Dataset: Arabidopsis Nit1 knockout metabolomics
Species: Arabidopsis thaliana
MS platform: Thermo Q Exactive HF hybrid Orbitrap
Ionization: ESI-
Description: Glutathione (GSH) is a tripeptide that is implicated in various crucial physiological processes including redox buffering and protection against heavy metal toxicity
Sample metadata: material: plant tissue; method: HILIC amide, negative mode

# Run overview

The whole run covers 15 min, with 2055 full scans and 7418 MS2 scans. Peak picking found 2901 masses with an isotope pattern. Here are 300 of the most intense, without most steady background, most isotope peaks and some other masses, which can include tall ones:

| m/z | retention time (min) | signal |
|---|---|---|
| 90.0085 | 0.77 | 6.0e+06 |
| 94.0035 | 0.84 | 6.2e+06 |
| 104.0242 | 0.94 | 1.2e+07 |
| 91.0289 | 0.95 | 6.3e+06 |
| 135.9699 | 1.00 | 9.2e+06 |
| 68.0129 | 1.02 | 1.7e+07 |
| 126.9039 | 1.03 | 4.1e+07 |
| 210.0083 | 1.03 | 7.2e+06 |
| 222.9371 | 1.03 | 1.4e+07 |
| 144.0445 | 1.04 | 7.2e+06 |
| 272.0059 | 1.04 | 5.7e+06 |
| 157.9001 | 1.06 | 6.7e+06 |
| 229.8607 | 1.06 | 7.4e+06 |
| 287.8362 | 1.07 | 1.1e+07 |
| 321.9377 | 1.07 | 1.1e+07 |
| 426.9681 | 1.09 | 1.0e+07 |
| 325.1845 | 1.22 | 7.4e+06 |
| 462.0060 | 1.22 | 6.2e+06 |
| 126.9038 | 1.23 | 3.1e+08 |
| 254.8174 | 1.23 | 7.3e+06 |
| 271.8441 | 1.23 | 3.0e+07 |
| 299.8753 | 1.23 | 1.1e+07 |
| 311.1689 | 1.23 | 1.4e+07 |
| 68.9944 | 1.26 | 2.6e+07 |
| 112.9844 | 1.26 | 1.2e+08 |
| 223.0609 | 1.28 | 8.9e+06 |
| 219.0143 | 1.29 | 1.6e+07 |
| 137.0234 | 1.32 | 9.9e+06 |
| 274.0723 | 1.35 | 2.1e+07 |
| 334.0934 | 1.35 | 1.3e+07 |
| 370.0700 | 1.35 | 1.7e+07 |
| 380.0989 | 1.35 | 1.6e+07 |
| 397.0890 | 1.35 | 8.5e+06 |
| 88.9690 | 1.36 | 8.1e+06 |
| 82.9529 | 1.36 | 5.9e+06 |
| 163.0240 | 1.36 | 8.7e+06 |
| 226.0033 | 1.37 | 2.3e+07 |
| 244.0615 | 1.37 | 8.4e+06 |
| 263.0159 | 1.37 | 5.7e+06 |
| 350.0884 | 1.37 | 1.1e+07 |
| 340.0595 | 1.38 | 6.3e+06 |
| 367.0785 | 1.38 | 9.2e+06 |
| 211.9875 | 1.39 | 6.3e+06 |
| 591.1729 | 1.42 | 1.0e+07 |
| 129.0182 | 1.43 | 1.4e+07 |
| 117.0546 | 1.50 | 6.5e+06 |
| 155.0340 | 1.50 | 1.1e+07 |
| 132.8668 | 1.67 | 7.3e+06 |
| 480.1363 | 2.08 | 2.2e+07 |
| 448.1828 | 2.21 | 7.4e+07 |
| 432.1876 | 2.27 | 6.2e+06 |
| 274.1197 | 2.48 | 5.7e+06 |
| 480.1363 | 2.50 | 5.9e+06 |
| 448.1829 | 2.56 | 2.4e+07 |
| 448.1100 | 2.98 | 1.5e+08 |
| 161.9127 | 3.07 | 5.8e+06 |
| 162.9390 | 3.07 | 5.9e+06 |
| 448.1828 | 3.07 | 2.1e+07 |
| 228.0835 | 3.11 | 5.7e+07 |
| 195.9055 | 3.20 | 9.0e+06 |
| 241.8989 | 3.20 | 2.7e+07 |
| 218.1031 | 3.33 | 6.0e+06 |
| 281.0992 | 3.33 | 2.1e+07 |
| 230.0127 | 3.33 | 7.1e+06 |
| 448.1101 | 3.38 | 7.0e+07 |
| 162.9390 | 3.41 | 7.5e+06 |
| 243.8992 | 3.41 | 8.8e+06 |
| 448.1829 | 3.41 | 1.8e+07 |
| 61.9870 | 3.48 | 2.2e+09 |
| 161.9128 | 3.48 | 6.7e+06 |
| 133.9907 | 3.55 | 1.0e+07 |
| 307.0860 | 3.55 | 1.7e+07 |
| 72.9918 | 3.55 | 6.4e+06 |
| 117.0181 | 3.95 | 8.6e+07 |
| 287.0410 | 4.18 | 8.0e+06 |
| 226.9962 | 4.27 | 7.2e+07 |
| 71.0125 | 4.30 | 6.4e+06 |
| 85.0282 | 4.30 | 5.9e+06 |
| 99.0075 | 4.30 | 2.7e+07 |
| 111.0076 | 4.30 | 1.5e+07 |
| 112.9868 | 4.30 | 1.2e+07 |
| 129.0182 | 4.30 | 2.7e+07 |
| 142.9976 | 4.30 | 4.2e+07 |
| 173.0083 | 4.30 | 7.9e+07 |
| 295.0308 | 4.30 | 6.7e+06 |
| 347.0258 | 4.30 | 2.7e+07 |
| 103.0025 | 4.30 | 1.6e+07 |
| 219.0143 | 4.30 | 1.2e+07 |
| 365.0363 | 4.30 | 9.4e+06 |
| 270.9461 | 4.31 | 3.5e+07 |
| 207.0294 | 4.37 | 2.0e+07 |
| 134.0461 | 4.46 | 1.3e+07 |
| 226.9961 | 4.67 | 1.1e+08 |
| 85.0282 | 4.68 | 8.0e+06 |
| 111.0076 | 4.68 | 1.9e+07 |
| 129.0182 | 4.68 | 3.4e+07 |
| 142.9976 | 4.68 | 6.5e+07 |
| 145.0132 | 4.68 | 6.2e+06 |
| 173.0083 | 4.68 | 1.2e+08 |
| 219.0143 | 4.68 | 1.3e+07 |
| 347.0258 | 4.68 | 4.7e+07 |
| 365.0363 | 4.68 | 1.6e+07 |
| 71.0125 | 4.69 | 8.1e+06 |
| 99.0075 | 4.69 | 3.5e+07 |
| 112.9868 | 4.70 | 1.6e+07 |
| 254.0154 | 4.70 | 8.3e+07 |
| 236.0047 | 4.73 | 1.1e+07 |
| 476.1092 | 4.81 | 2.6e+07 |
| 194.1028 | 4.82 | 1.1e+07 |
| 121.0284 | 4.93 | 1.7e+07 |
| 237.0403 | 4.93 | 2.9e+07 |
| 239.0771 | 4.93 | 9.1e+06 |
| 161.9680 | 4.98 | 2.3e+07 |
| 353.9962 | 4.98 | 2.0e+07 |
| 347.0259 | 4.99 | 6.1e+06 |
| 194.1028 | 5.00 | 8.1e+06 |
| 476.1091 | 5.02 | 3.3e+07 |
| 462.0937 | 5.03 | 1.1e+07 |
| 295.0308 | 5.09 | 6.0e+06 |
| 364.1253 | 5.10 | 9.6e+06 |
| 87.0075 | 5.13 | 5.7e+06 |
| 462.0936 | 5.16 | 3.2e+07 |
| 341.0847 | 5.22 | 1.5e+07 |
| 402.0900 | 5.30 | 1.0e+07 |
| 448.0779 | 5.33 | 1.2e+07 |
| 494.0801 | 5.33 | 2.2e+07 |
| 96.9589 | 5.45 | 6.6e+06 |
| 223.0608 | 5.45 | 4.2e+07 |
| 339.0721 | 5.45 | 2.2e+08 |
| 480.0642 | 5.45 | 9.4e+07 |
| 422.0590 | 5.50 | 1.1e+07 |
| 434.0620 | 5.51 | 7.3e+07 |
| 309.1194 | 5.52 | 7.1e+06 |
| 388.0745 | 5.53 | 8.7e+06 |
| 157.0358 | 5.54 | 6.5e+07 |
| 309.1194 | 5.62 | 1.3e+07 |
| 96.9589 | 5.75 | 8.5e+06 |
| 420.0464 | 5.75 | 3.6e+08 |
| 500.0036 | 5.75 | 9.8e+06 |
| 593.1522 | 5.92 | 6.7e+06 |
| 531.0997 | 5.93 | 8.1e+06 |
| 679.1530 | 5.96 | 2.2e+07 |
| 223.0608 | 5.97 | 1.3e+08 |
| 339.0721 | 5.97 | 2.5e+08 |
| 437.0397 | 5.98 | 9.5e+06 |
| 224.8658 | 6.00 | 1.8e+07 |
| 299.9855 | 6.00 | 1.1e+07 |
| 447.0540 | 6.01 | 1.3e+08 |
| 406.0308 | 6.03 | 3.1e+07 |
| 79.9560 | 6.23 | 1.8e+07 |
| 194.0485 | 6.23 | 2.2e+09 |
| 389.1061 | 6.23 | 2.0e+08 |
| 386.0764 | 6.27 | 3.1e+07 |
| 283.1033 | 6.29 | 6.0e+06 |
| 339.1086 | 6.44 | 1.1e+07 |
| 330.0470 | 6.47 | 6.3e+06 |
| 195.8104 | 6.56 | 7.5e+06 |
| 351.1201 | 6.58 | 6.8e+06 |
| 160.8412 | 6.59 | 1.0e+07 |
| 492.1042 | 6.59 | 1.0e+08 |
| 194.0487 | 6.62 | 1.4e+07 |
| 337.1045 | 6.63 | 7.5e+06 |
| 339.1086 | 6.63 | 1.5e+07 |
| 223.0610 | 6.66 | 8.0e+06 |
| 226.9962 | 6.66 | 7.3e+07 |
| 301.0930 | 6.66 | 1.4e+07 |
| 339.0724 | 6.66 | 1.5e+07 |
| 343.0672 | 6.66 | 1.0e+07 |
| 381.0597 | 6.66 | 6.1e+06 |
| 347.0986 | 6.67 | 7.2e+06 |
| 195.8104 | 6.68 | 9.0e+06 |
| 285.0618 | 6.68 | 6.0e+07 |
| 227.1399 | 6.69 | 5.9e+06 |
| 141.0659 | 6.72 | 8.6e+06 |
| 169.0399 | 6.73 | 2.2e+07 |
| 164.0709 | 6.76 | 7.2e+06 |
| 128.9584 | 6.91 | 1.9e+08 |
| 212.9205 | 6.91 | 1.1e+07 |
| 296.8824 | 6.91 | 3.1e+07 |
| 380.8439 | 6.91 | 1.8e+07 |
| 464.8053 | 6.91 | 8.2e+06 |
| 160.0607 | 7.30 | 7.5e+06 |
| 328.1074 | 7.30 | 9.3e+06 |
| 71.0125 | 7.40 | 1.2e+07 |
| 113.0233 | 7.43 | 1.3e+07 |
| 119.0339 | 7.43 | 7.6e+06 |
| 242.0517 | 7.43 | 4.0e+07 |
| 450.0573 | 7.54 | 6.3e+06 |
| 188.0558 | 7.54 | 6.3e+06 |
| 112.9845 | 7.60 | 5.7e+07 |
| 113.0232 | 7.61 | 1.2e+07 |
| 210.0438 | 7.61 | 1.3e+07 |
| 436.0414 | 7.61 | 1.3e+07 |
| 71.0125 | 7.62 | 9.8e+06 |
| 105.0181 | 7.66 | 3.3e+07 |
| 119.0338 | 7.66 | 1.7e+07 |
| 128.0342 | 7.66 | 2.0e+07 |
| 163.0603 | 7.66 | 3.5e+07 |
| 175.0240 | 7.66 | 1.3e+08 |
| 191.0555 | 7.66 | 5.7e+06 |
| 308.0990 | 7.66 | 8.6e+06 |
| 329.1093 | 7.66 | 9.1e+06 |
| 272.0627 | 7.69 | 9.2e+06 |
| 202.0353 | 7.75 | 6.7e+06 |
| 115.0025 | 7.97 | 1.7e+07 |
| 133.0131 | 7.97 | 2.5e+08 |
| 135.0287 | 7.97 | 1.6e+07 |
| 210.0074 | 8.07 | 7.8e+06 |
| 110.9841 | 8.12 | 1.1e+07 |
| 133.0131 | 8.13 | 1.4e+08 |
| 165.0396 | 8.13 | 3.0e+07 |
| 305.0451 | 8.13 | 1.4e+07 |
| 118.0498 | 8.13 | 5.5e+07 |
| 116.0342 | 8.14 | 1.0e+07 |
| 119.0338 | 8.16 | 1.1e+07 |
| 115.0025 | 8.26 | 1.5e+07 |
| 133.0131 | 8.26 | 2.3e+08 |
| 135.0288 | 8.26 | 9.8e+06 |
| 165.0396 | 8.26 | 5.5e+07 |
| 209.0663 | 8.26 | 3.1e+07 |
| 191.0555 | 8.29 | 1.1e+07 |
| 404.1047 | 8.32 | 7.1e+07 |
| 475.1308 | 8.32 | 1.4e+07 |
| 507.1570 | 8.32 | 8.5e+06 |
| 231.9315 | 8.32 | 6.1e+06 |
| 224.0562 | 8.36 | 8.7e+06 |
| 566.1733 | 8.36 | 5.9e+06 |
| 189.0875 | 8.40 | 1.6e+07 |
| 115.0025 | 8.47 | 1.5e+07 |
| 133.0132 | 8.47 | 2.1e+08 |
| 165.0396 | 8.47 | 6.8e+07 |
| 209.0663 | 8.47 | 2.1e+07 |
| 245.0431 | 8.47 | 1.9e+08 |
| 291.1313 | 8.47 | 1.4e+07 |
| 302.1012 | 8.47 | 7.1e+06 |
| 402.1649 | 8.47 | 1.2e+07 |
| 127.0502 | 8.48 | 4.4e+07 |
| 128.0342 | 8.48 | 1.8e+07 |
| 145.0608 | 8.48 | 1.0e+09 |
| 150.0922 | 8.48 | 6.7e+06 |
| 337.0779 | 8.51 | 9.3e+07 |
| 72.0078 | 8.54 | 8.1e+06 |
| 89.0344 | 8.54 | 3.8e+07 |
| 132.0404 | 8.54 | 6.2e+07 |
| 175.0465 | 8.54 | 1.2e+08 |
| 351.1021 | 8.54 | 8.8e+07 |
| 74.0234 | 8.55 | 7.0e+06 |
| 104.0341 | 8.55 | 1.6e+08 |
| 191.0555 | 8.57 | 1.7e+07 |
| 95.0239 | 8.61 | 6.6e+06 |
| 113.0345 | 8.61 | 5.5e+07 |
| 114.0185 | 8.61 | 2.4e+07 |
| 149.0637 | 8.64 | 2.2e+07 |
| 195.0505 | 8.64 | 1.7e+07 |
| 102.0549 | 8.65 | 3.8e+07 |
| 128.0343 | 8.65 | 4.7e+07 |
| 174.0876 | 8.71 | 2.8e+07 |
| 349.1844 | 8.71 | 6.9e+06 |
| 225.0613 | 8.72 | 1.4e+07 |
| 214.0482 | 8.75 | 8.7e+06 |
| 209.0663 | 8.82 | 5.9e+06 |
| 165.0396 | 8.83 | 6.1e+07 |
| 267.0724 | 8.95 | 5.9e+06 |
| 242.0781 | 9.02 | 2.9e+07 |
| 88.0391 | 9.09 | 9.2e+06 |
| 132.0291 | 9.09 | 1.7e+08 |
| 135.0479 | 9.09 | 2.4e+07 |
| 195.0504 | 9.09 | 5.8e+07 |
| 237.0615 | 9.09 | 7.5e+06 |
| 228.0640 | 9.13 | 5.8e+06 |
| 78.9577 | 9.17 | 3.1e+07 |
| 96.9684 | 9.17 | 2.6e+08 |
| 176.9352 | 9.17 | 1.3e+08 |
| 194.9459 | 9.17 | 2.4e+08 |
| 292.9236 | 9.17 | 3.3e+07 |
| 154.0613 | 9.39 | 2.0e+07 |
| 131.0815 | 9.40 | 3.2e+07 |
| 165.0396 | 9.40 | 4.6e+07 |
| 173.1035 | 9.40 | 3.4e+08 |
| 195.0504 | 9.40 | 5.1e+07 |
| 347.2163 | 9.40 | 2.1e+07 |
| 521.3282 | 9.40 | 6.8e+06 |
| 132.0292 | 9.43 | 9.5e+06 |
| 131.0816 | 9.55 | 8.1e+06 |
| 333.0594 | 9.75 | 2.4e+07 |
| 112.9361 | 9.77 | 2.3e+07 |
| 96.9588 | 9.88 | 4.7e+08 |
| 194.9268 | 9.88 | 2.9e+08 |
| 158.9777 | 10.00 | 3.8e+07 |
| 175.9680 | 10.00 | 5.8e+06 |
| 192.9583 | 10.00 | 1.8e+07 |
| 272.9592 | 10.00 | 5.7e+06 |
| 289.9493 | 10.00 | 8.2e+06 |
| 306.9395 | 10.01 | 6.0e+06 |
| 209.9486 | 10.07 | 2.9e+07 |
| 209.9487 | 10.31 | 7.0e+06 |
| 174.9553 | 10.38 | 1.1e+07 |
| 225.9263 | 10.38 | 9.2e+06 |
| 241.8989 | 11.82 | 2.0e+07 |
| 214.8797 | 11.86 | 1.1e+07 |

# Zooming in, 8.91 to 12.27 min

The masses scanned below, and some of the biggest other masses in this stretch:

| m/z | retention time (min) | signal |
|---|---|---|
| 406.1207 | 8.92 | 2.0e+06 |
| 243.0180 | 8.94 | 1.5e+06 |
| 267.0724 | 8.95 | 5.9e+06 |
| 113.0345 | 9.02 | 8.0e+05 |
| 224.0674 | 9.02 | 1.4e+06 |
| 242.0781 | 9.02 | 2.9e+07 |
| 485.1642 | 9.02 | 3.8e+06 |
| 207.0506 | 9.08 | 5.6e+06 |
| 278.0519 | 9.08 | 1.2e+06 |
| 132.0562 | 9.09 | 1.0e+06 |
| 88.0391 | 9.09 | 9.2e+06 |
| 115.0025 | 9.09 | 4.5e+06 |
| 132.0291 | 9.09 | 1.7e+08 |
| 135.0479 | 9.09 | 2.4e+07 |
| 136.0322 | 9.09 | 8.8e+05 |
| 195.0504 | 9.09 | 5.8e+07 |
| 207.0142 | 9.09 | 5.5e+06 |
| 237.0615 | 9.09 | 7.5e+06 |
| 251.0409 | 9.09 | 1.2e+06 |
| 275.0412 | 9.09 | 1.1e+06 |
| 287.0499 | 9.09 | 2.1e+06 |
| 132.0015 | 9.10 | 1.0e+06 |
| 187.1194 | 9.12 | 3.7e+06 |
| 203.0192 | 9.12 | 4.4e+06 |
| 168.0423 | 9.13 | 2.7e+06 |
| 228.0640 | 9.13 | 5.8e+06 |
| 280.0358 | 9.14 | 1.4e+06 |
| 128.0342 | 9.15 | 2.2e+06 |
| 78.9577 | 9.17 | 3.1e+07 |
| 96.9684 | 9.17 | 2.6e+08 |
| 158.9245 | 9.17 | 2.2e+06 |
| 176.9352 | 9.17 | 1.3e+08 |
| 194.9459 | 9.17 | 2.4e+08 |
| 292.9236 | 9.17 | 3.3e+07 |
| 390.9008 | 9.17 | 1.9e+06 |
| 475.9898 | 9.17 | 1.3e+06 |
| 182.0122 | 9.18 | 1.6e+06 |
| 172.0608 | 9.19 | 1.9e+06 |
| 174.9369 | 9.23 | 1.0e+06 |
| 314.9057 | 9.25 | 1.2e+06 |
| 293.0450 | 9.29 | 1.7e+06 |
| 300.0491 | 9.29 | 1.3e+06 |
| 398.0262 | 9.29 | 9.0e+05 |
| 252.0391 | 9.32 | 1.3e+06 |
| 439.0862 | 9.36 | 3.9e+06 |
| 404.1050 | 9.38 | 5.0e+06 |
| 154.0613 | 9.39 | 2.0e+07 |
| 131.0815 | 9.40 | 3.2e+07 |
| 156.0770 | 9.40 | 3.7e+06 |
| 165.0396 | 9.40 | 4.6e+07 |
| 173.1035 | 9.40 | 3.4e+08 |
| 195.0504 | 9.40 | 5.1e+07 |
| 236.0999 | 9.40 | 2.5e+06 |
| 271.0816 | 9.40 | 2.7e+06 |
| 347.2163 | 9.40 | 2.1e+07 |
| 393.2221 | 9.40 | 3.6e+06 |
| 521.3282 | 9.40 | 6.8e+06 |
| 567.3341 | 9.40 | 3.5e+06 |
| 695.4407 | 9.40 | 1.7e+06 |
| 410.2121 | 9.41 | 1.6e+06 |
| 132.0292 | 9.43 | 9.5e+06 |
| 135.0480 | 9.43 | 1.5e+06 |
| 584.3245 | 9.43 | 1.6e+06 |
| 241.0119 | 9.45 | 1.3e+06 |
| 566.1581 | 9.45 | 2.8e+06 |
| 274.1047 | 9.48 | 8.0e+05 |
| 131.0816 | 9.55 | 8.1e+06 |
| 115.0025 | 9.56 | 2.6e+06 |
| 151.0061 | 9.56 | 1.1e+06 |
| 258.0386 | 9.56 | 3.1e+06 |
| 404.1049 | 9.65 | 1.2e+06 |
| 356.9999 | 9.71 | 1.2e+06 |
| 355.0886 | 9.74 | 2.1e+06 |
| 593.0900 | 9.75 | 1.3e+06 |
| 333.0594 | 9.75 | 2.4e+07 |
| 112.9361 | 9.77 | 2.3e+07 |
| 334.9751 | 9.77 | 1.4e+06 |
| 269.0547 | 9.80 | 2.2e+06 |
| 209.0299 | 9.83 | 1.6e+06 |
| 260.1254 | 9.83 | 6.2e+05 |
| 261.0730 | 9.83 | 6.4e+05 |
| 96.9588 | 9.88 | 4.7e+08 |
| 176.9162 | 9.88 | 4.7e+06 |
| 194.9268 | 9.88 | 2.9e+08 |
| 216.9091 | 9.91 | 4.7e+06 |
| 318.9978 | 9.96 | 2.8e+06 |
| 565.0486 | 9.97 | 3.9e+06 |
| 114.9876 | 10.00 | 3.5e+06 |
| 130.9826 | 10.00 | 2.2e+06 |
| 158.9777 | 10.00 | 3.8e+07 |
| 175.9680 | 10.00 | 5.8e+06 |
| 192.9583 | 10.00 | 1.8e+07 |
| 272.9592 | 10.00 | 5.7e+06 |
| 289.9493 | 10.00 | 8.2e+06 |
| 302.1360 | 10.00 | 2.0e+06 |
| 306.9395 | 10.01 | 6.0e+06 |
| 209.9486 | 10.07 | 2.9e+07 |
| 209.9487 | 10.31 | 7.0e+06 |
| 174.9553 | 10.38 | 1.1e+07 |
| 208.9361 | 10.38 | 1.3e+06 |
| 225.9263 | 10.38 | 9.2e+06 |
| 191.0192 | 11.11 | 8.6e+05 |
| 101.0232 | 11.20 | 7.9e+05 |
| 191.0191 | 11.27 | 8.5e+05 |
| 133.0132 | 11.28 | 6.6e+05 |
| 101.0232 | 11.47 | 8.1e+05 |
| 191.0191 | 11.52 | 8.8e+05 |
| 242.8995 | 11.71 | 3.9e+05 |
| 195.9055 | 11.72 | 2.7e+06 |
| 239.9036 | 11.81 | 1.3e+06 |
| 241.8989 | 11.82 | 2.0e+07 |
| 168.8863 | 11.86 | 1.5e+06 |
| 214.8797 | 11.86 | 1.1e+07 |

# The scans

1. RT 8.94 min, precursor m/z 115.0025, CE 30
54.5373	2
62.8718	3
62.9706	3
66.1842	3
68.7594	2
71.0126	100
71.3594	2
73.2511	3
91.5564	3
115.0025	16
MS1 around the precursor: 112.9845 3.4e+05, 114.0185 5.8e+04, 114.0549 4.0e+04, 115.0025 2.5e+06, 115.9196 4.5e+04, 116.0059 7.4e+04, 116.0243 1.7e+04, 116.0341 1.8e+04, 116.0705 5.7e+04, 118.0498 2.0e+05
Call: C4H3O4-; most likely C4H4O4 as [M-H]-. No structure assigned. A better scan would help confirm this.
Candidates for C4H4O4 [M-H]-, with the chance of each: Fumaric acid, O=C(O)C=CC(=O)O, p=0.33; 3-hydroxy-4-oxobut-2-enoic acid, O=CC(O)=CC(=O)O, p=0.03; not listed, p=0.64
Fragment ions: 115.0025: precursor; 71.0126: C3H3O2- (loss of CO2)

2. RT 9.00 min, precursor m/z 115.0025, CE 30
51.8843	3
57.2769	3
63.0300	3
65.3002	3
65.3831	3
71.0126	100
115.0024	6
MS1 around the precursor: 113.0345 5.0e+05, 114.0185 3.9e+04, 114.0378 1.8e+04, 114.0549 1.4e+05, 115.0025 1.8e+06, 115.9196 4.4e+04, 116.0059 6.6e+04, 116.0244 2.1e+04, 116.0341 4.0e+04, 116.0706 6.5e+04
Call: C4H3O4-; most likely C4H4O4 as [M-H]-. No structure assigned. A better scan would help confirm this.
Candidates for C4H4O4 [M-H]-, with the chance of each: Fumaric acid, O=C(O)C=CC(=O)O, p=0.33; 3-hydroxy-4-oxobut-2-enoic acid, O=CC(O)=CC(=O)O, p=0.03; 2-methyl-3-oxooxirane-2-carboxylic acid, CC1(C(=O)O)OC1=O, p=0.03; not listed, p=0.61
Fragment ions: 115.0024: precursor; 71.0126: C3H3O2- (loss of CO2)

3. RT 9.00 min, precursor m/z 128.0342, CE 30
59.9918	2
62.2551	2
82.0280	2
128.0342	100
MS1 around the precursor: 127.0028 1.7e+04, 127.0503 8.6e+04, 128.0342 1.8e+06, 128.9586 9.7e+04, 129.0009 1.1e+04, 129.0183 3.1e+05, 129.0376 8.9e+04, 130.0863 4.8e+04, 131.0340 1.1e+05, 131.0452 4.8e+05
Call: Ion formula probably C5H6NO3-. A better scan would help confirm this.

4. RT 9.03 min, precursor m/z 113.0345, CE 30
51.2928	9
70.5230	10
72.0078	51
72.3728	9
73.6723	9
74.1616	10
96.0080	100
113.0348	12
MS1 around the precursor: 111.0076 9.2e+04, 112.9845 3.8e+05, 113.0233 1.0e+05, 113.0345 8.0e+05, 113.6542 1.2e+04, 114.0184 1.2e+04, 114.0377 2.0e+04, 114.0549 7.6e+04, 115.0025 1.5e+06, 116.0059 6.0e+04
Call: C4H5N2O2-; most likely C4H6N2O2 as [M-H]-. No structure assigned.
Candidates for C4H6N2O2 [M-H]-, with the chance of each: 3-Cyanoalanine, N#CCC(N)C(=O)O, p=0.14; muscimol, NCc1cc(=O)[nH]o1, p=0.09; 3-amino-5-hydroxy-3,4-dihydropyrrol-2-one, NC1CC(O)=NC1=O, p=0.07; 2,5-Diketopiperazine, OC1=NCC(O)=NC1, p=0.06; N#CCC(O)C(N)=O (in silico), p=0.03; not listed, p=0.61
Fragment ions: 113.0348: precursor; 96.0080: C4H2NO2- (loss of NH3); 72.0078: C2H2NO2- (loss of C2H3N)

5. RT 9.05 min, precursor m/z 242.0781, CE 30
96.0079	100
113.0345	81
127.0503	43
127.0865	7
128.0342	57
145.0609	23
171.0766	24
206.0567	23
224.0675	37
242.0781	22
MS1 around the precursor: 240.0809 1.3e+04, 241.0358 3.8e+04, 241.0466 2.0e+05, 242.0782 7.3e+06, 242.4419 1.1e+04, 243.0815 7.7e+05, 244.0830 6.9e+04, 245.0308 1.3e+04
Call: Ion formula C9H12N3O5-; adduct and structure open. Likely class: Carboxylic acids and derivatives.
Fragment ions: 242.0781: precursor; 224.0675: C9H10N3O4- (loss of H2O); 206.0567: C9H8N3O3- (loss of 2 H2O); 171.0766: C7H11N2O3- (loss of C2HNO2); 145.0609: C5H9N2O3- (loss of C4H3NO2); 128.0342: C5H6NO3-; 127.0865: C6H11N2O-; 127.0503: C5H7N2O2-; 113.0345: C4H5N2O2-; 96.0079: C4H2NO2-

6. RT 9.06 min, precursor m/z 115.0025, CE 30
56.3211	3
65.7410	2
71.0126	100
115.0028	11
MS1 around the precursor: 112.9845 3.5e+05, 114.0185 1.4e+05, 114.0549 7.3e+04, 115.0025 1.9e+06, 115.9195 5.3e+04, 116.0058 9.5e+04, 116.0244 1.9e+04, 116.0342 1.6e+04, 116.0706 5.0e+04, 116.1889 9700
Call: [M-H-H2O]- of C4H6O5, probably Malic acid, O=C(O)CC(O)C(=O)O. This ion alone may not settle the call.
Fragment ions: 115.0028: precursor; 71.0126: C3H3O2- (loss of CO2)

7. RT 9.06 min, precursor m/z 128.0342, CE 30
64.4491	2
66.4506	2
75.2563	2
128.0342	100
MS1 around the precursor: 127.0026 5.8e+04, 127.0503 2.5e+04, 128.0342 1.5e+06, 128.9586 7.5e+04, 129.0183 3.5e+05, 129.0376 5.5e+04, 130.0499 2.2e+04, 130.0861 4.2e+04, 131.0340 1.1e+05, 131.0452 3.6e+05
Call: Ion formula probably C5H6NO3-. A better scan would help confirm this.

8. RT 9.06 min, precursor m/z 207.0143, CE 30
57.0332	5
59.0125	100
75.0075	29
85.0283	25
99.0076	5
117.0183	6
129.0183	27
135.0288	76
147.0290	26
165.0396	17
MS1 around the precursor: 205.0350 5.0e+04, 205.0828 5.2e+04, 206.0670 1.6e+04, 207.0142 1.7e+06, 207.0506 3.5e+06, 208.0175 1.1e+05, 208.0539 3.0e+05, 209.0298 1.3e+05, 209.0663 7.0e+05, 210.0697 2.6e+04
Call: C6H7O8-; most likely C6H8O8 as [M-H]-. No structure assigned. The spectrum may be mixed.
Candidates for C6H8O8 [M-H]-, with the chance of each: 3,4-dihydroxy-2-oxalooxybutanoic acid, O=C(O)C(=O)OC(C(=O)O)C(O)CO, p=0.29; not listed, p=0.71
Fragment ions: 135.0288: C4H7O5- (loss of C2O3); 129.0183: C5H5O4- (loss of CH2O4); 117.0183: C4H5O4- (loss of C2H2O4); 99.0076: C4H3O3-; 85.0283: C4H5O2-; 75.0075: C2H3O3-; 59.0125: C2H3O2-; 57.0332: C3H5O-

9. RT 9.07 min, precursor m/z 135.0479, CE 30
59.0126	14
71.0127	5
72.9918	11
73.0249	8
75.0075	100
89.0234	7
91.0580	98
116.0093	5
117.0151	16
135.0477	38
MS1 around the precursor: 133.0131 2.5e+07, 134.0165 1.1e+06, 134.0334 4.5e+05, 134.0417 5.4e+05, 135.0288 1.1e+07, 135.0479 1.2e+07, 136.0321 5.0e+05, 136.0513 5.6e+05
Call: Precursor loses CO2 to 91.0580. By mass alone: 59.0126 C2H3O2-. No confident formula. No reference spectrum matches.

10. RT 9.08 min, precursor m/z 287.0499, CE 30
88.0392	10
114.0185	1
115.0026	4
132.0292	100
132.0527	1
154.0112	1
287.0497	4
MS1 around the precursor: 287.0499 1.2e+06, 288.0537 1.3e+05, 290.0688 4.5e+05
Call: By mass alone: 88.0392 C3H6NO2-. Candidate ion formulas, none certain: C10H11N2O8-, score 0.25. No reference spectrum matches.

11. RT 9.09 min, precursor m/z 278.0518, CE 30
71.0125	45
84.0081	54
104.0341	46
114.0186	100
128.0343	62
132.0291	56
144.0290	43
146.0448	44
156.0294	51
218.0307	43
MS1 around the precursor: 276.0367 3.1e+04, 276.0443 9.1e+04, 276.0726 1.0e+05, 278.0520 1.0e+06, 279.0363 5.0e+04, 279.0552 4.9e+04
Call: Ion formula C9H12NO9-; adduct and structure open. Likely class: Carboxylic acids and derivatives.
Fragment ions: 218.0307: C7H8NO7- (loss of C2H4O2); 156.0294: C6H6NO4-; 146.0448: C5H8NO4-; 144.0290: C5H6NO4-; 132.0291: C4H6NO4-; 128.0343: C5H6NO3-; 114.0186: C4H4NO3-; 104.0341: C3H6NO3-; 84.0081: C3H2NO2-; 71.0125: C3H3O2-

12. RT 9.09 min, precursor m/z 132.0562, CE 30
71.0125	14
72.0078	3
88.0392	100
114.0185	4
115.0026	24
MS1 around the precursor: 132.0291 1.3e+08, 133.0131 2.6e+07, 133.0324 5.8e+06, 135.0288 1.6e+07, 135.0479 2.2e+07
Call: No confident formula. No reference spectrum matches. The spectrum may be mixed.

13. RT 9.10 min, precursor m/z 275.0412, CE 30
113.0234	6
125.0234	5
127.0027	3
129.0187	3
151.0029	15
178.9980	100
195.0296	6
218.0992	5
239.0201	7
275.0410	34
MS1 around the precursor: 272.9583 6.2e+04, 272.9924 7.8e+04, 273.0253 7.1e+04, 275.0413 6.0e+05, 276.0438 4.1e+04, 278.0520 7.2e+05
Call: Ion formula probably C10H11O9-.
Fragment ions: 275.0410: precursor; 195.0296: C9H7O5- (loss of CH4O4); 125.0234: C6H5O3-; 113.0234: C5H5O3-

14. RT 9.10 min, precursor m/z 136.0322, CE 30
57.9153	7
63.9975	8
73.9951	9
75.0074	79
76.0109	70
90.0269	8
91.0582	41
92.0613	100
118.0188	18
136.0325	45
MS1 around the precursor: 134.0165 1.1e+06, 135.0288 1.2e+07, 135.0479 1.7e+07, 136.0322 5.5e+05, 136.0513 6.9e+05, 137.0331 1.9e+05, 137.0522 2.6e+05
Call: Ion formula probably C4H7O5-. What was isolated is the M+1 isotope of that ion. The spectrum may be mixed.

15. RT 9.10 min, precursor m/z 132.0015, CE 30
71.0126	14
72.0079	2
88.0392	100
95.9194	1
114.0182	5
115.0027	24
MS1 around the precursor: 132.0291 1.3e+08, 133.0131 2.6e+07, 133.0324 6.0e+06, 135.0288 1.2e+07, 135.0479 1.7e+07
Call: No confident formula. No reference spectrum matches. The spectrum may be mixed.

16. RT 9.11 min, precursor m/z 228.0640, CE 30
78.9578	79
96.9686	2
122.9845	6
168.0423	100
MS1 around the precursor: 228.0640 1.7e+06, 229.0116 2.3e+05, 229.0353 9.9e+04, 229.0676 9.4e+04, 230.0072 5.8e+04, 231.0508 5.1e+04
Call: [M+HCOO]- of C5H14NO4P, probably Phosphocholine, C[N+](C)(C)CCOP(=O)([O-])O.
Candidates, with the chance of each: Phosphocholine, C[N+](C)(C)CCOP(=O)([O-])O as [M+HCOO]-, p=0.88; Demanyl phosphate, CN(C)CCOP(=O)(O)O as [M+CH3COO]-, p=0.03; not listed, p=0.09
Fragment ions: 168.0423: C4H11NO4P- from *[N+](C)(C)CCOP(=O)([O-])O; 122.9845: C2H4O4P-; 78.9578: O3P- metaphosphate

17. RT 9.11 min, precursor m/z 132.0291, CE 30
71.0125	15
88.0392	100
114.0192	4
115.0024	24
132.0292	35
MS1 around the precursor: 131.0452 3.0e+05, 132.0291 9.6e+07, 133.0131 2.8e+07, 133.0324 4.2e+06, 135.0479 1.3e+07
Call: [M-H]- of C4H7NO4; probably Aspartic acid, NC(CC(=O)O)C(=O)O or a near isomer. Likely class: Carboxylic acids and derivatives.
Candidates for C4H7NO4 [M-H]-, with the chance of each: Aspartic acid, NC(CC(=O)O)C(=O)O, p=0.27; not listed, p=0.73
Fragment ions: 132.0292: precursor; 115.0024: C4H3O4- (loss of NH3); 114.0192: C4H4NO3- (loss of H2O); 88.0392: C3H6NO2- (loss of CO2); 71.0125: C3H3O2- (loss of CH3NO2)

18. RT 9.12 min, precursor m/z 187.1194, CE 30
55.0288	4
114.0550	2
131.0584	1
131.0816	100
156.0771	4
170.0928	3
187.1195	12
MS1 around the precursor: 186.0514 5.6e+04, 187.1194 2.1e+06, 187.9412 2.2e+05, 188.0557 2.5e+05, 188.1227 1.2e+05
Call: [M-H]- of C7H16N4O2, probably Targinine, CNC(=N)NCCCC(N)C(=O)O. Likely class: Carboxylic acids and derivatives.
Candidates for C7H16N4O2 [M-H]-, with the chance of each: Targinine, CNC(=N)NCCCC(N)C(=O)O, p=0.86; not listed, p=0.14
Fragment ions: 187.1195: precursor; 131.0816: C5H11N2O2- from *NCCCC(N)C(=O)O

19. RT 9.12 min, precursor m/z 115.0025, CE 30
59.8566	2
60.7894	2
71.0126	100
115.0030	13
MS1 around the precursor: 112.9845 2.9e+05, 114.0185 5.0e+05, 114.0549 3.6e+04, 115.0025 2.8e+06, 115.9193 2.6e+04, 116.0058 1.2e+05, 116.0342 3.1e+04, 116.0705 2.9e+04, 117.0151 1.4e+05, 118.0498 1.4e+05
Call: [M-H-H2O]- of C4H6O5; best candidate, uncertain: Malic acid, O=C(O)CC(O)C(=O)O. This ion alone may not settle the call.
Fragment ions: 115.0030: precursor; 71.0126: C3H3O2- (loss of CO2)

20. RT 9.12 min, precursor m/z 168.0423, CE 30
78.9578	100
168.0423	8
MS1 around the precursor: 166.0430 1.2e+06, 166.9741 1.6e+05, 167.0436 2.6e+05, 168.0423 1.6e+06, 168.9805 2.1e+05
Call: Elutes with scan 16, whose fragments include this mass, so it may be a piece formed before the scan. Without that clue: C4H11NO4P-; most likely C4H12NO4P as [M-H]-. No structure assigned. Likely class: Organic phosphoric acids and derivatives. A better scan would help confirm this.
Candidates for C4H12NO4P [M-H]-, with the chance of each: Demanyl phosphate, CN(C)CCOP(=O)(O)O, p=0.42; 2-(ethylamino)ethyl dihydrogen phosphate, CCNCCOP(=O)(O)O, p=0.08; (2-amino-2-methylpropyl) dihydrogen phosphate, CC(C)(N)COP(=O)(O)O, p=0.03; not listed, p=0.47
Fragment ions: 168.0423: precursor; 78.9578: O3P- (loss of C4H11NO)

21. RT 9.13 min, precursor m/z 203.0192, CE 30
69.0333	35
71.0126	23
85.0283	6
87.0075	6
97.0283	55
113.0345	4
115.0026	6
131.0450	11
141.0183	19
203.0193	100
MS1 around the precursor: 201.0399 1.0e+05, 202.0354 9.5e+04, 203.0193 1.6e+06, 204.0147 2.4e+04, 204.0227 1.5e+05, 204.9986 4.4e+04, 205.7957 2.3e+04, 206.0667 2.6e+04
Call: [M-H]- of C7H8O7; best candidate, uncertain: Daucic acid, O=C(O)C1=CC(O)C(O)C(C(=O)O)O1.
Candidates for C7H8O7 [M-H]-, with the chance of each: Daucic acid, O=C(O)C1=CC(O)C(O)C(C(=O)O)O1, p=0.61; O=C(O)CC(O)C1OC(=O)C(O)=C1O, p=0.04; not listed, p=0.35
Fragment ions: 203.0193: precursor; 141.0183: C6H5O4- (loss of CH2O3); 115.0026: C4H3O4- (loss of C3H4O3); 97.0283: C5H5O2-; 87.0075: C3H3O3-; 85.0283: C4H5O2-; 71.0126: C3H3O2-; 69.0333: C4H5O-

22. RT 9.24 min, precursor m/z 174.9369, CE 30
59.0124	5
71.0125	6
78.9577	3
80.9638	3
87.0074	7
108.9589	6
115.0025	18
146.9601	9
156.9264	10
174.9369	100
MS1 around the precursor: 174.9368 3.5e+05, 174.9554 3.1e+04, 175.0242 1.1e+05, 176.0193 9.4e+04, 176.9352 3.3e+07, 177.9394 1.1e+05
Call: No confident formula. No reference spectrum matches.

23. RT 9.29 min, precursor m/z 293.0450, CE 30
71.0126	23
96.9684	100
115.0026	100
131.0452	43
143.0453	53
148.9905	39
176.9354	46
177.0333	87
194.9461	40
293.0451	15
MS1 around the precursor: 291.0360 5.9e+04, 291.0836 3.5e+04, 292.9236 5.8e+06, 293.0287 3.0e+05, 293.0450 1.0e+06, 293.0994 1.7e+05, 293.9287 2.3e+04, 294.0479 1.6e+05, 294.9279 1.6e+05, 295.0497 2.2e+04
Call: C9H13N2O7S-; most likely C9H14N2O7S as [M-H]-. No structure assigned. Likely class: Carboxylic acids and derivatives.
Candidates for C9H14N2O7S [M-H]-, with the chance of each: NC(CSC(CC(=O)O)C(=O)O)C(=O)NCC(=O)O (in silico), p=0.22; not listed, p=0.78
Fragment ions: 293.0451: precursor; 177.0333: C5H9N2O3S-; 148.9905: C4H5O4S-; 143.0453: C5H7N2O3-; 131.0452: C4H7N2O3-; 115.0026: C4H3O4-; 71.0126: C3H3O2-

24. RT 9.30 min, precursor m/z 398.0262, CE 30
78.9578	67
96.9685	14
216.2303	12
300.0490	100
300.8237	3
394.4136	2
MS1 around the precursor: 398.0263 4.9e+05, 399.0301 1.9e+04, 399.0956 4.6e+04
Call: C8H18NO13P2-; most likely C8H19NO13P2 as [M-H]-. No structure assigned.
Fragment ions: 300.0490: C8H15NO9P- (loss of H3PO4); 96.9685: H2O4P-; 78.9578: O3P-

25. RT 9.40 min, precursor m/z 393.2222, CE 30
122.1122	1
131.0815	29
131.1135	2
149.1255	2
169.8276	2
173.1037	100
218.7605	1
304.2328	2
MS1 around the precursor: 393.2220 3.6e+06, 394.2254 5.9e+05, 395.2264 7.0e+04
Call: Ion formula C13H29N8O6-; adduct and structure open. This ion alone may not settle the call.
Fragment ions: 173.1037: C6H13N4O2-; 131.0815: C5H11N2O2-

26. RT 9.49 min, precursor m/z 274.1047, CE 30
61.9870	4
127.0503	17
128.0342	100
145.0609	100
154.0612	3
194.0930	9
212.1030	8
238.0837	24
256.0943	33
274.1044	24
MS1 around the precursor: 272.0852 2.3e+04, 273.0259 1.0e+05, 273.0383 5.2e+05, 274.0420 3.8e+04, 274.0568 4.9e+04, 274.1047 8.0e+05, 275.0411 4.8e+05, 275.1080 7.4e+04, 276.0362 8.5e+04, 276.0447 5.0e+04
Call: Ion formula C10H16N3O6-; adduct and structure open. Likely class: Carboxylic acids and derivatives.
Fragment ions: 274.1044: precursor; 212.1030: C9H14N3O3- (loss of CH2O3); 194.0930: C9H12N3O2- (loss of CH4O4); 145.0609: C5H9N2O3-; 128.0342: C5H6NO3-; 127.0503: C5H7N2O2-

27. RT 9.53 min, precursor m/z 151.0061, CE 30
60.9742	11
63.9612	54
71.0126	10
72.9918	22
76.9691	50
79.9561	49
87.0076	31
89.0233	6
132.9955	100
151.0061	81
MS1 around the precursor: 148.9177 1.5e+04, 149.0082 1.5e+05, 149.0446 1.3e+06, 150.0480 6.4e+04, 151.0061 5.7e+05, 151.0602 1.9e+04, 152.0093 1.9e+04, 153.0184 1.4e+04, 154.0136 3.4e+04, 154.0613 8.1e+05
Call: Ion formula probably C4H7O4S-.
Fragment ions: 151.0061: precursor; 132.9955: C4H5O3S- (loss of H2O); 89.0233: C3H5O3- (loss of CH2OS); 87.0076: C3H3O3- (loss of CH4OS); 76.9691: CHO2S- (loss of C3H6O2); 72.9918: C2HO3- (loss of C2H6OS); 71.0126: C3H3O2- (loss of CH4O2S); 60.9742: CHOS- (loss of C3H6O3)

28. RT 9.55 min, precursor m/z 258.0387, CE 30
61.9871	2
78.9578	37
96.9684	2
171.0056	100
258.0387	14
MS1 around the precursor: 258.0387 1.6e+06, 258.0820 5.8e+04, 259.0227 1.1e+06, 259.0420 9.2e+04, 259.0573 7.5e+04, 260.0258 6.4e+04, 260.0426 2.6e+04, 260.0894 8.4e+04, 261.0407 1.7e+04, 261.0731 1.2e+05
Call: [M-H]- of C6H14NO8P; best candidate, uncertain: glycero-3-phosphoserine, NC(COP(=O)(O)OCC(O)CO)C(=O)O. Likely class: Glycerophospholipids.
Candidates for C6H14NO8P [M-H]-, with the chance of each: glycero-3-phosphoserine, NC(COP(=O)(O)OCC(O)CO)C(=O)O, p=0.64; NC(COP(=O)(O)OC(CO)CO)C(=O)O, p=0.05; not listed, p=0.31
Fragment ions: 258.0387: precursor; 171.0056: C3H8O6P- (loss of C3H5NO2); 78.9578: O3P-

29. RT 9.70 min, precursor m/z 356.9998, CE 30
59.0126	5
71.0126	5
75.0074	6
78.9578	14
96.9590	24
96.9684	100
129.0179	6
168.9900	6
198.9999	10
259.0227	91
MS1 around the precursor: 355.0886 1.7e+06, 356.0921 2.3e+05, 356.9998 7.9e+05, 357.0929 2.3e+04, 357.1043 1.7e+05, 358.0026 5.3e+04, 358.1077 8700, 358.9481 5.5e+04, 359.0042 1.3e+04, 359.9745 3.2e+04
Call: Ion formula C6H15O13P2-; adduct and structure open.
Fragment ions: 259.0227: C6H12O9P- (loss of H3PO4); 198.9999: C4H8O7P-; 168.9900: C3H6O6P-; 129.0179: C5H5O4-; 96.9684: H2O4P-; 78.9578: O3P-; 75.0074: C2H3O3-; 71.0126: C3H3O2-; 59.0126: C2H3O2-

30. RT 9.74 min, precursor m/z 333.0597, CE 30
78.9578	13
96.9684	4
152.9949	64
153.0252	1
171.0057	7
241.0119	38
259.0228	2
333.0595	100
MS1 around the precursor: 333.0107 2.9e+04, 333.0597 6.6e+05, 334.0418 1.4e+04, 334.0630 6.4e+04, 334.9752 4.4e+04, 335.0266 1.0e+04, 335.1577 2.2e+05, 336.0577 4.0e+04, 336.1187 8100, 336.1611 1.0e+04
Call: C9H18O11P-; most likely C9H19O11P as [M-H]-. No structure assigned. Likely class: Glycerophospholipids.
Candidates for C9H19O11P [M-H]-, with the chance of each: Glycerylphosphoinositol, O=P(O)(OCC(O)CO)OC1C(O)C(O)C(O)C(O)C1O, p=0.49; O=P(O)(OCC(O)CO)OC1OC(CO)C(O)C(O)C1O, p=0.07; O=P(O)(OC(CO)CO)OC1C(O)C(O)C(O)C(O)C1O (in silico), p=0.03; not listed, p=0.41
Fragment ions: 333.0595: precursor; 241.0119: C6H10O8P- (loss of C3H8O3); 171.0057: C3H8O6P-; 152.9949: C3H6O5P-; 96.9684: H2O4P-; 78.9578: O3P-

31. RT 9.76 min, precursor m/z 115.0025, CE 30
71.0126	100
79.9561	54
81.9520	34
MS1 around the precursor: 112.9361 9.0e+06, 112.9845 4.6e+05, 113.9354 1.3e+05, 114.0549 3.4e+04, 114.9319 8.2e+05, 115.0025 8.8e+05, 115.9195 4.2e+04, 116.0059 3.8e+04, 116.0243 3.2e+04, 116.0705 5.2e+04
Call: Ion formula C4H3O4-; adduct and structure open. Possibly formed in the source.
Fragment ions: 71.0126: C3H3O2- (loss of CO2)

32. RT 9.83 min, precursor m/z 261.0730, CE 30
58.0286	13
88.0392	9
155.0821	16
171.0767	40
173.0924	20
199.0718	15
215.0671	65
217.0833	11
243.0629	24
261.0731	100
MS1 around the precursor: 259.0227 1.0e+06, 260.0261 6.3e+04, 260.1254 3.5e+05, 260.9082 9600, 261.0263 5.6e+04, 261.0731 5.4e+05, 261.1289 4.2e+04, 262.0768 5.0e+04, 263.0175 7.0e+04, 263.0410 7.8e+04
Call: Ion formula C9H13N2O7-; adduct and structure open.
Fragment ions: 261.0731: precursor; 215.0671: C8H11N2O5- (loss of CH2O2); 199.0718: C8H11N2O4- (loss of CH2O3); 173.0924: C7H13N2O3- (loss of C2O4); 171.0767: C7H11N2O3- (loss of C2H2O4); 155.0821: C7H11N2O2-; 88.0392: C3H6NO2-; 58.0286: C2H4NO-

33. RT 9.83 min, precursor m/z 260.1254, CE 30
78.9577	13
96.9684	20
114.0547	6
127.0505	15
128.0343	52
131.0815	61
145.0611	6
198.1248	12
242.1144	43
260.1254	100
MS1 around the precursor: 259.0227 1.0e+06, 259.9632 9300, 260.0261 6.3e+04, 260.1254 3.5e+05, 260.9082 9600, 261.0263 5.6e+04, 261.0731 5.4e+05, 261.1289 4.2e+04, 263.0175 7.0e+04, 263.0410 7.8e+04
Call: Ion formula C10H18N3O5-; adduct and structure open. Likely class: Carboxylic acids and derivatives.
Fragment ions: 260.1254: precursor; 242.1144: C10H16N3O4- (loss of H2O); 198.1248: C9H16N3O2- (loss of CH2O3); 145.0611: C5H9N2O3-; 131.0815: C5H11N2O2-; 128.0343: C5H6NO3-; 127.0505: C5H7N2O2-; 114.0547: C5H8NO2-

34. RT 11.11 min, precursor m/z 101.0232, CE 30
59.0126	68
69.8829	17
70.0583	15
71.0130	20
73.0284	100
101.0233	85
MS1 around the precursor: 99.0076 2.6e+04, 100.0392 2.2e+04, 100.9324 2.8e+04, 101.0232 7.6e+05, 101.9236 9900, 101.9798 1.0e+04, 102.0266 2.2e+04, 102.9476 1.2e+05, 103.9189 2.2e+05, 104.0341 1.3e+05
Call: Ion formula C4H5O3-; adduct and structure open.
Fragment ions: 101.0233: precursor; 73.0284: C3H5O2- (loss of CO); 71.0130: C3H3O2- (loss of CH2O); 59.0126: C2H3O2- (loss of C2H2O)

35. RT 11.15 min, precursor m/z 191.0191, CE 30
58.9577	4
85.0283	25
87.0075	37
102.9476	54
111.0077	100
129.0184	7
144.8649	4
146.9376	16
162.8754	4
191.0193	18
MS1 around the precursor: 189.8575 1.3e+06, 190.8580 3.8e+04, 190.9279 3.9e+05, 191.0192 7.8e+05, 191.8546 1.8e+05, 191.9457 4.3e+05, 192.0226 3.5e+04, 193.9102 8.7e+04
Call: Neutral formula C6H8O7 ([M-H]-); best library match Citric acid, SMILES C(=O)(O)CC(O)(CC(=O)O)C(=O)O. (Organic acids and derivatives > Carboxylic acids and derivatives).
Fragment ions: 191.0193: precursor; 129.0184: C5H5O4- (loss of CH2O3); 111.0077: C5H3O3- (loss of CH4O4); 87.0075: C3H3O3-; 85.0283: C4H5O2-

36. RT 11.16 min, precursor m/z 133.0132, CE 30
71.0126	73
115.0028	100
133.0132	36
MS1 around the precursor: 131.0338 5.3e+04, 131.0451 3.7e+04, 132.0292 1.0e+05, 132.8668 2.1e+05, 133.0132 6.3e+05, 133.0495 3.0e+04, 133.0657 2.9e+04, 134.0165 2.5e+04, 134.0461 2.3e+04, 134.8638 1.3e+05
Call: Ion formula C4H5O5-; adduct and structure open.
Fragment ions: 133.0132: precursor; 115.0028: C4H3O4- (loss of H2O); 71.0126: C3H3O2- (loss of CH2O3)

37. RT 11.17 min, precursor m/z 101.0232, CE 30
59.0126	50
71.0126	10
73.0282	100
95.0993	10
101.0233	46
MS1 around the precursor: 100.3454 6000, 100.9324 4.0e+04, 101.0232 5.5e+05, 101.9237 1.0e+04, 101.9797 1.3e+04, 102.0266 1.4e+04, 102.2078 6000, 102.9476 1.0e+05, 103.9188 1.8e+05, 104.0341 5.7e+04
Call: Ion formula C4H5O3-; adduct and structure open.
Fragment ions: 101.0233: precursor; 73.0282: C3H5O2- (loss of CO); 71.0126: C3H3O2- (loss of CH2O); 59.0126: C2H3O2- (loss of C2H2O)

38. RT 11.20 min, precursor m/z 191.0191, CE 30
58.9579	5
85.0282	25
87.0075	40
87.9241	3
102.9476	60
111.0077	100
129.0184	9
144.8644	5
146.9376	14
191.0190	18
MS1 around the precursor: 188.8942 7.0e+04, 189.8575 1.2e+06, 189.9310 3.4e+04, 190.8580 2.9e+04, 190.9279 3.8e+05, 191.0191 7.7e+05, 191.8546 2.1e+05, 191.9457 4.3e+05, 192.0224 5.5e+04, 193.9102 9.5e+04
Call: Level 2: Citric acid | C6H8O7 | [M-H]- | C(=O)(O)CC(O)(CC(=O)O)C(=O)O.
Fragment ions: 191.0190: precursor; 129.0184: C5H5O4- (loss of CH2O3); 111.0077: C5H3O3- (loss of CH4O4); 87.0075: C3H3O3-; 85.0282: C4H5O2-

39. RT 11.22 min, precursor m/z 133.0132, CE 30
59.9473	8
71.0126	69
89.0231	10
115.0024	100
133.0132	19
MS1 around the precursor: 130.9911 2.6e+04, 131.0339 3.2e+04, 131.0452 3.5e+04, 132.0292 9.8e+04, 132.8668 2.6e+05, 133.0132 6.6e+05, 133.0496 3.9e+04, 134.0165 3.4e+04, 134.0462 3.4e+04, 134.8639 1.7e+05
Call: Ion formula C4H5O5-; adduct and structure open.
Fragment ions: 133.0132: precursor; 115.0024: C4H3O4- (loss of H2O); 89.0231: C3H5O3- (loss of CO2); 71.0126: C3H3O2- (loss of CH2O3)

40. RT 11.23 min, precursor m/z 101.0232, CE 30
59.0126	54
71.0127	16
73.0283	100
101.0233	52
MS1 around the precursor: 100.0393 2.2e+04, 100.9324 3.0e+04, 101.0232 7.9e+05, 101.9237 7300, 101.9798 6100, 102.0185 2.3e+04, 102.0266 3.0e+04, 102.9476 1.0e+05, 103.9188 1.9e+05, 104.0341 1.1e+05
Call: Ion formula C4H5O3-; adduct and structure open.
Fragment ions: 101.0233: precursor; 73.0283: C3H5O2- (loss of CO); 71.0127: C3H3O2- (loss of CH2O); 59.0126: C2H3O2- (loss of C2H2O)

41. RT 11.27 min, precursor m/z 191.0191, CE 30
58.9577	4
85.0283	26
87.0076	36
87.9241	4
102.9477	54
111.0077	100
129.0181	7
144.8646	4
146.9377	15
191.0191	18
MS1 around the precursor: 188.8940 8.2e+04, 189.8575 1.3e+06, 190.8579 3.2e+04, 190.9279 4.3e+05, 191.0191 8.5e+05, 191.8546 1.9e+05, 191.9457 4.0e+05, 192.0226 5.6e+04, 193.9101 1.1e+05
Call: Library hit: Citric acid; C6H8O7; [M-H]-; O=C(O)CC(O)(CC(=O)O)C(=O)O.
Fragment ions: 191.0191: precursor; 129.0181: C5H5O4- (loss of CH2O3); 111.0077: C5H3O3- (loss of CH4O4); 87.0076: C3H3O3-; 85.0283: C4H5O2-

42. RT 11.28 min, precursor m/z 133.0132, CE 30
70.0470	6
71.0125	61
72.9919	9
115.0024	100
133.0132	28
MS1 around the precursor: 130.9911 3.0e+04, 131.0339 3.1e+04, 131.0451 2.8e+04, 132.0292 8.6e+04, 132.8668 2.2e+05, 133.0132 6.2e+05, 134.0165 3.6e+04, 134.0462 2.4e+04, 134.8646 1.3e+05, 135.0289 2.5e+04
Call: Ion formula C4H5O5-; adduct and structure open.
Fragment ions: 133.0132: precursor; 115.0024: C4H3O4- (loss of H2O); 72.9919: C2HO3- (loss of C2H4O2); 71.0125: C3H3O2- (loss of CH2O3)

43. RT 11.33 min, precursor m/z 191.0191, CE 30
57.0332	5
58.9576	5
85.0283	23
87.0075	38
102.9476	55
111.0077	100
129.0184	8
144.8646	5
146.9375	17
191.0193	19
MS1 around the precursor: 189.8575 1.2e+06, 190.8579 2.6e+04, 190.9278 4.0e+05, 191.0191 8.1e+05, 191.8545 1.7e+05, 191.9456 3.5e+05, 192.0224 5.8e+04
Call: [M-H]- of Citric acid (C6H8O7); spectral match. O=C(O)CC(O)(CC(=O)O)C(=O)O. Belongs to Carboxylic acids and derivatives.
Fragment ions: 191.0193: precursor; 129.0184: C5H5O4- (loss of CH2O3); 111.0077: C5H3O3- (loss of CH4O4); 87.0075: C3H3O3-; 85.0283: C4H5O2-; 57.0332: C3H5O-

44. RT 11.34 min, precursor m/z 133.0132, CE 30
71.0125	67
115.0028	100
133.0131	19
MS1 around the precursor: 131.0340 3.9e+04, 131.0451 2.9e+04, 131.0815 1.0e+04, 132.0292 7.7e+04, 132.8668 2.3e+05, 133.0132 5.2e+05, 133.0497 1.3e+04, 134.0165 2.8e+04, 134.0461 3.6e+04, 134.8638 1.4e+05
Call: Ion formula C4H5O5-; adduct and structure open.
Fragment ions: 133.0131: precursor; 115.0028: C4H3O4- (loss of H2O); 71.0125: C3H3O2- (loss of CH2O3)

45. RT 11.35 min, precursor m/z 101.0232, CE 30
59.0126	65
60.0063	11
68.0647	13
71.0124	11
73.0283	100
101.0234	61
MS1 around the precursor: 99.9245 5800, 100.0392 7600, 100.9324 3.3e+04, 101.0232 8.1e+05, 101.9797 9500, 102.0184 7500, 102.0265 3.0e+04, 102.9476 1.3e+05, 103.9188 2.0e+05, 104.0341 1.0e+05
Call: Ion formula C4H5O3-; adduct and structure open.
Fragment ions: 101.0234: precursor; 73.0283: C3H5O2- (loss of CO); 71.0124: C3H3O2- (loss of CH2O); 59.0126: C2H3O2- (loss of C2H2O)

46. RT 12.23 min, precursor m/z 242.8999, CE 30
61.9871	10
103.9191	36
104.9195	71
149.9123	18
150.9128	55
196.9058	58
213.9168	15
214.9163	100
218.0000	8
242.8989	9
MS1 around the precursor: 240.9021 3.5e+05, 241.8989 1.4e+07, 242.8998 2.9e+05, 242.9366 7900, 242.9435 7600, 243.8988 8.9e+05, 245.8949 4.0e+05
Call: Reads as inorganic or metal-containing ion.

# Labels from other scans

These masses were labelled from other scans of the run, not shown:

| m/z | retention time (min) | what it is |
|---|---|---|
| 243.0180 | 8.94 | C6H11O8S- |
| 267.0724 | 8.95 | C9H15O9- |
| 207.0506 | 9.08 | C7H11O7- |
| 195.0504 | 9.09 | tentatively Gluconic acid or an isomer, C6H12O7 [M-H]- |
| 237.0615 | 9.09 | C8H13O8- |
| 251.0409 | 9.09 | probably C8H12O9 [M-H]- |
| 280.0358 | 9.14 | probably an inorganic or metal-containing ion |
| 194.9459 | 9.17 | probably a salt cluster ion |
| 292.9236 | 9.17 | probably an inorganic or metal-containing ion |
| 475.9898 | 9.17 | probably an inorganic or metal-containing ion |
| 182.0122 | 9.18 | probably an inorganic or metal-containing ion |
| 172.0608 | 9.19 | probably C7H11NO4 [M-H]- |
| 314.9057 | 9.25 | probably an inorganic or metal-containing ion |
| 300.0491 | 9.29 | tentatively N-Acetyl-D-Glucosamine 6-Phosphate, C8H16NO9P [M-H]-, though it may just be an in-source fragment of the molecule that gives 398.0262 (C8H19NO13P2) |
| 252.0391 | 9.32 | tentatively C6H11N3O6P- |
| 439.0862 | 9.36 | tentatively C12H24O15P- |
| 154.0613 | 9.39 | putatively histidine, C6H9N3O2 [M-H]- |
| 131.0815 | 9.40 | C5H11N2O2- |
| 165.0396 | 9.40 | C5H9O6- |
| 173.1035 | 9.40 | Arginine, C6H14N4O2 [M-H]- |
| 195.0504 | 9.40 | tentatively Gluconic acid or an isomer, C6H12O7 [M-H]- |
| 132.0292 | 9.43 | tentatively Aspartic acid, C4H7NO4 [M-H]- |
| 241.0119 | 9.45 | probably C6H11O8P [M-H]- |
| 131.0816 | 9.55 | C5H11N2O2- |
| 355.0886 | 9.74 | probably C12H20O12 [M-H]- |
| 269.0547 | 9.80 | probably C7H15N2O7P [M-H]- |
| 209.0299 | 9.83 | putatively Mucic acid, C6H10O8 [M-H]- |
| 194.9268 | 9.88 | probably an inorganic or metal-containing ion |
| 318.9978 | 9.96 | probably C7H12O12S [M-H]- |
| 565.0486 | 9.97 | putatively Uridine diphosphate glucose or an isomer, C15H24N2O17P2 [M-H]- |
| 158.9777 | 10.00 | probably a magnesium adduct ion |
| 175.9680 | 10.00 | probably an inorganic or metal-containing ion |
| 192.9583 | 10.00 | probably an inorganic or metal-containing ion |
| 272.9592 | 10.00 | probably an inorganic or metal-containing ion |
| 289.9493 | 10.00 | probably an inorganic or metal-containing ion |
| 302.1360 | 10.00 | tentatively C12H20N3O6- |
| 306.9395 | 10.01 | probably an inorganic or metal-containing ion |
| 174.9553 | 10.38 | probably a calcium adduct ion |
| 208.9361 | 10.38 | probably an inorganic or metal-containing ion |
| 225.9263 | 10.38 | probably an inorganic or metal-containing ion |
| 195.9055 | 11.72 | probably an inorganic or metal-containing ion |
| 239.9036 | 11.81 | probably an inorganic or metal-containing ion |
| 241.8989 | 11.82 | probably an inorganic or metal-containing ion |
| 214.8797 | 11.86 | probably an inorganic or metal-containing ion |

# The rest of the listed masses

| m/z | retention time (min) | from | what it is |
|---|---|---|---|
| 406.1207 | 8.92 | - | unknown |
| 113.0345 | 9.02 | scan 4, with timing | C4H5N2O2-, probably an in-source fragment of the molecule that gives 242.0781 (C9H13N3O5) |
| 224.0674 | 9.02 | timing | probably [M-H-H2O]- of the molecule that gives 242.0781 (C9H13N3O5) |
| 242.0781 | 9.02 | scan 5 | C9H12N3O5-, which with 224.0674, 485.1642 and 113.0345 fits [M-H]- of C9H13N3O5 |
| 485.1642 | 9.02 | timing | probably [2M-H]- of the molecule that gives 242.0781 (C9H13N3O5) |
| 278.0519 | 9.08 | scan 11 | C9H12NO9- |
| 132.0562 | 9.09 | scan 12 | unknown |
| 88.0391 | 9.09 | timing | probably an in-source fragment of the molecule that gives 132.0291 (likely Aspartic acid or an isomer) |
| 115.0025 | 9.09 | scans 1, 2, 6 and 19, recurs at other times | likely Malic acid, C4H6O5 [M-H-H2O]- (perhaps background, or a peak's tail) |
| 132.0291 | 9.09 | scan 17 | likely Aspartic acid or an isomer, C4H7NO4 [M-H]- |
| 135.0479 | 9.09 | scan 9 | unknown |
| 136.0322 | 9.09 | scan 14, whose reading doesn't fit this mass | unknown |
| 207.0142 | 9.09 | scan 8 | probably C6H8O8 [M-H]- (the spectrum may be mixed) |
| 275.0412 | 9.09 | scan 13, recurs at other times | tentatively C10H11O9- (perhaps background, or a peak's tail) |
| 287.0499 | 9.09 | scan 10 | unknown |
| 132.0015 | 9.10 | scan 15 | unknown |
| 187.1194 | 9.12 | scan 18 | likely Targinine, C7H16N4O2 [M-H]- |
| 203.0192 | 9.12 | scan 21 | tentatively Daucic acid, C7H8O7 [M-H]- |
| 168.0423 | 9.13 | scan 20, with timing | C4H11NO4P-, probably an in-source fragment of the molecule that gives 228.0640 (likely Phosphocholine) |
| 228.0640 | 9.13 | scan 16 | likely Phosphocholine, C5H14NO4P [M+HCOO]- |
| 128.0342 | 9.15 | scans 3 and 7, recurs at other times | tentatively C5H6NO3- (perhaps background, or a peak's tail) |
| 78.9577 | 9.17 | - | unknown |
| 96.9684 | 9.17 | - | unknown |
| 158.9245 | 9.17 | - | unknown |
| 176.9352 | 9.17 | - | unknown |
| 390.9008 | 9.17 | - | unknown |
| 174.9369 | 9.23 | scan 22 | unknown |
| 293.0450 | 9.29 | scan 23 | probably C9H14N2O7S [M-H]- |
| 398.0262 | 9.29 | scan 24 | probably C8H19NO13P2 [M-H]- |
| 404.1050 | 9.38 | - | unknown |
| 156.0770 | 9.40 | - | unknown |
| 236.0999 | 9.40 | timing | probably [M+NO3]- of the molecule that gives 173.1035 (Arginine) |
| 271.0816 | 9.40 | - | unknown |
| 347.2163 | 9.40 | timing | probably [M-H]- of the molecule that gives 393.2221 (C12H28N8O4) |
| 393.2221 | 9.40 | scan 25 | probably C13H29N8O6-, which with 347.2163, 410.2121 and 695.4407 fits [M+HCOO]- of C12H28N8O4 |
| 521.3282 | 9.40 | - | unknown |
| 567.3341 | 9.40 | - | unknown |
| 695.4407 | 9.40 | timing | probably [2M-H]- of the molecule that gives 393.2221 (C12H28N8O4) |
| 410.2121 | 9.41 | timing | probably [M+NO3]- of the molecule that gives 393.2221 (C12H28N8O4) |
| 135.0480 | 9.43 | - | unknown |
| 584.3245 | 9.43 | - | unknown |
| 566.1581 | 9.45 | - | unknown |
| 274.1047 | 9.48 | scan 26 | C10H16N3O6- |
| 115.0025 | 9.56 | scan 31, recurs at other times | C4H3O4- (perhaps background, or a peak's tail) |
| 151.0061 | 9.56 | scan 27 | tentatively C4H7O4S- |
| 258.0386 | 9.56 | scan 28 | tentatively glycero-3-phosphoserine, C6H14NO8P [M-H]- |
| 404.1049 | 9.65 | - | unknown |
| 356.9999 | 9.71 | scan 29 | C6H15O13P2- |
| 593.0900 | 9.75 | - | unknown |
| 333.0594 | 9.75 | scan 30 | probably C9H19O11P [M-H]- |
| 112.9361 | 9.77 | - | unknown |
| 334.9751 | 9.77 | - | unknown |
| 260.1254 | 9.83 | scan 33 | C10H18N3O5- |
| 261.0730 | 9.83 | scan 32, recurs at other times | C9H13N2O7- (perhaps background, or a peak's tail) |
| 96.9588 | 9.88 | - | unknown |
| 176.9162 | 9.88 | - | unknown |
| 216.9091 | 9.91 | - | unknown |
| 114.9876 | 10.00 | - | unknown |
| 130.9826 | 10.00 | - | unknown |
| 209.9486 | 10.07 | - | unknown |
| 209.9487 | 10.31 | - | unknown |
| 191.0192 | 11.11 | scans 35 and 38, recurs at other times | putatively Citric acid, C6H8O7 [M-H]- (perhaps background, or a peak's tail) |
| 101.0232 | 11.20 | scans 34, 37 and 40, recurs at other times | C4H5O3- (perhaps background, or a peak's tail) |
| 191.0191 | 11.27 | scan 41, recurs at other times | putatively Citric acid, C6H8O7 [M-H]- (perhaps background, or a peak's tail) |
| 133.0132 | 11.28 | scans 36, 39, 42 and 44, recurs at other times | C4H5O5- (perhaps background, or a peak's tail) |
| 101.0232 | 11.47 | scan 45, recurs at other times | C4H5O3- (perhaps background, or a peak's tail) |
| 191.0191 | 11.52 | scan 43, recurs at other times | putatively Citric acid, C6H8O7 [M-H]- (perhaps background, or a peak's tail) |
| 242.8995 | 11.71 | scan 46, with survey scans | probably an isotope peak of 241.8989 |
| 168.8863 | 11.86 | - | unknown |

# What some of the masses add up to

- At 9.02 min, 4 masses probably come from one molecule, C9H13N3O5: 242.0781 [M-H]-, 224.0674 [M-H-H2O]-, 485.1642 [2M-H]- and 113.0345 fragment.
- At 9.09 min, 2 masses probably come from one molecule, likely Aspartic acid or an isomer (C4H7NO4): 132.0291 [M-H]- and 88.0391 fragment.
- At 9.13 min, 2 masses probably come from one molecule, likely Phosphocholine (C5H14NO4P): 228.0640 [M+HCOO]- and 168.0423 fragment.
- At 9.40 min, 2 masses probably come from one molecule, Arginine (C6H14N4O2): 173.1035 [M-H]- and 236.0999 [M+NO3]-.
- At 9.40 min, 4 masses probably come from one molecule, C12H28N8O4: 393.2221 [M+HCOO]-, 347.2163 [M-H]-, 410.2121 [M+NO3]- and 695.4407 [2M-H]-.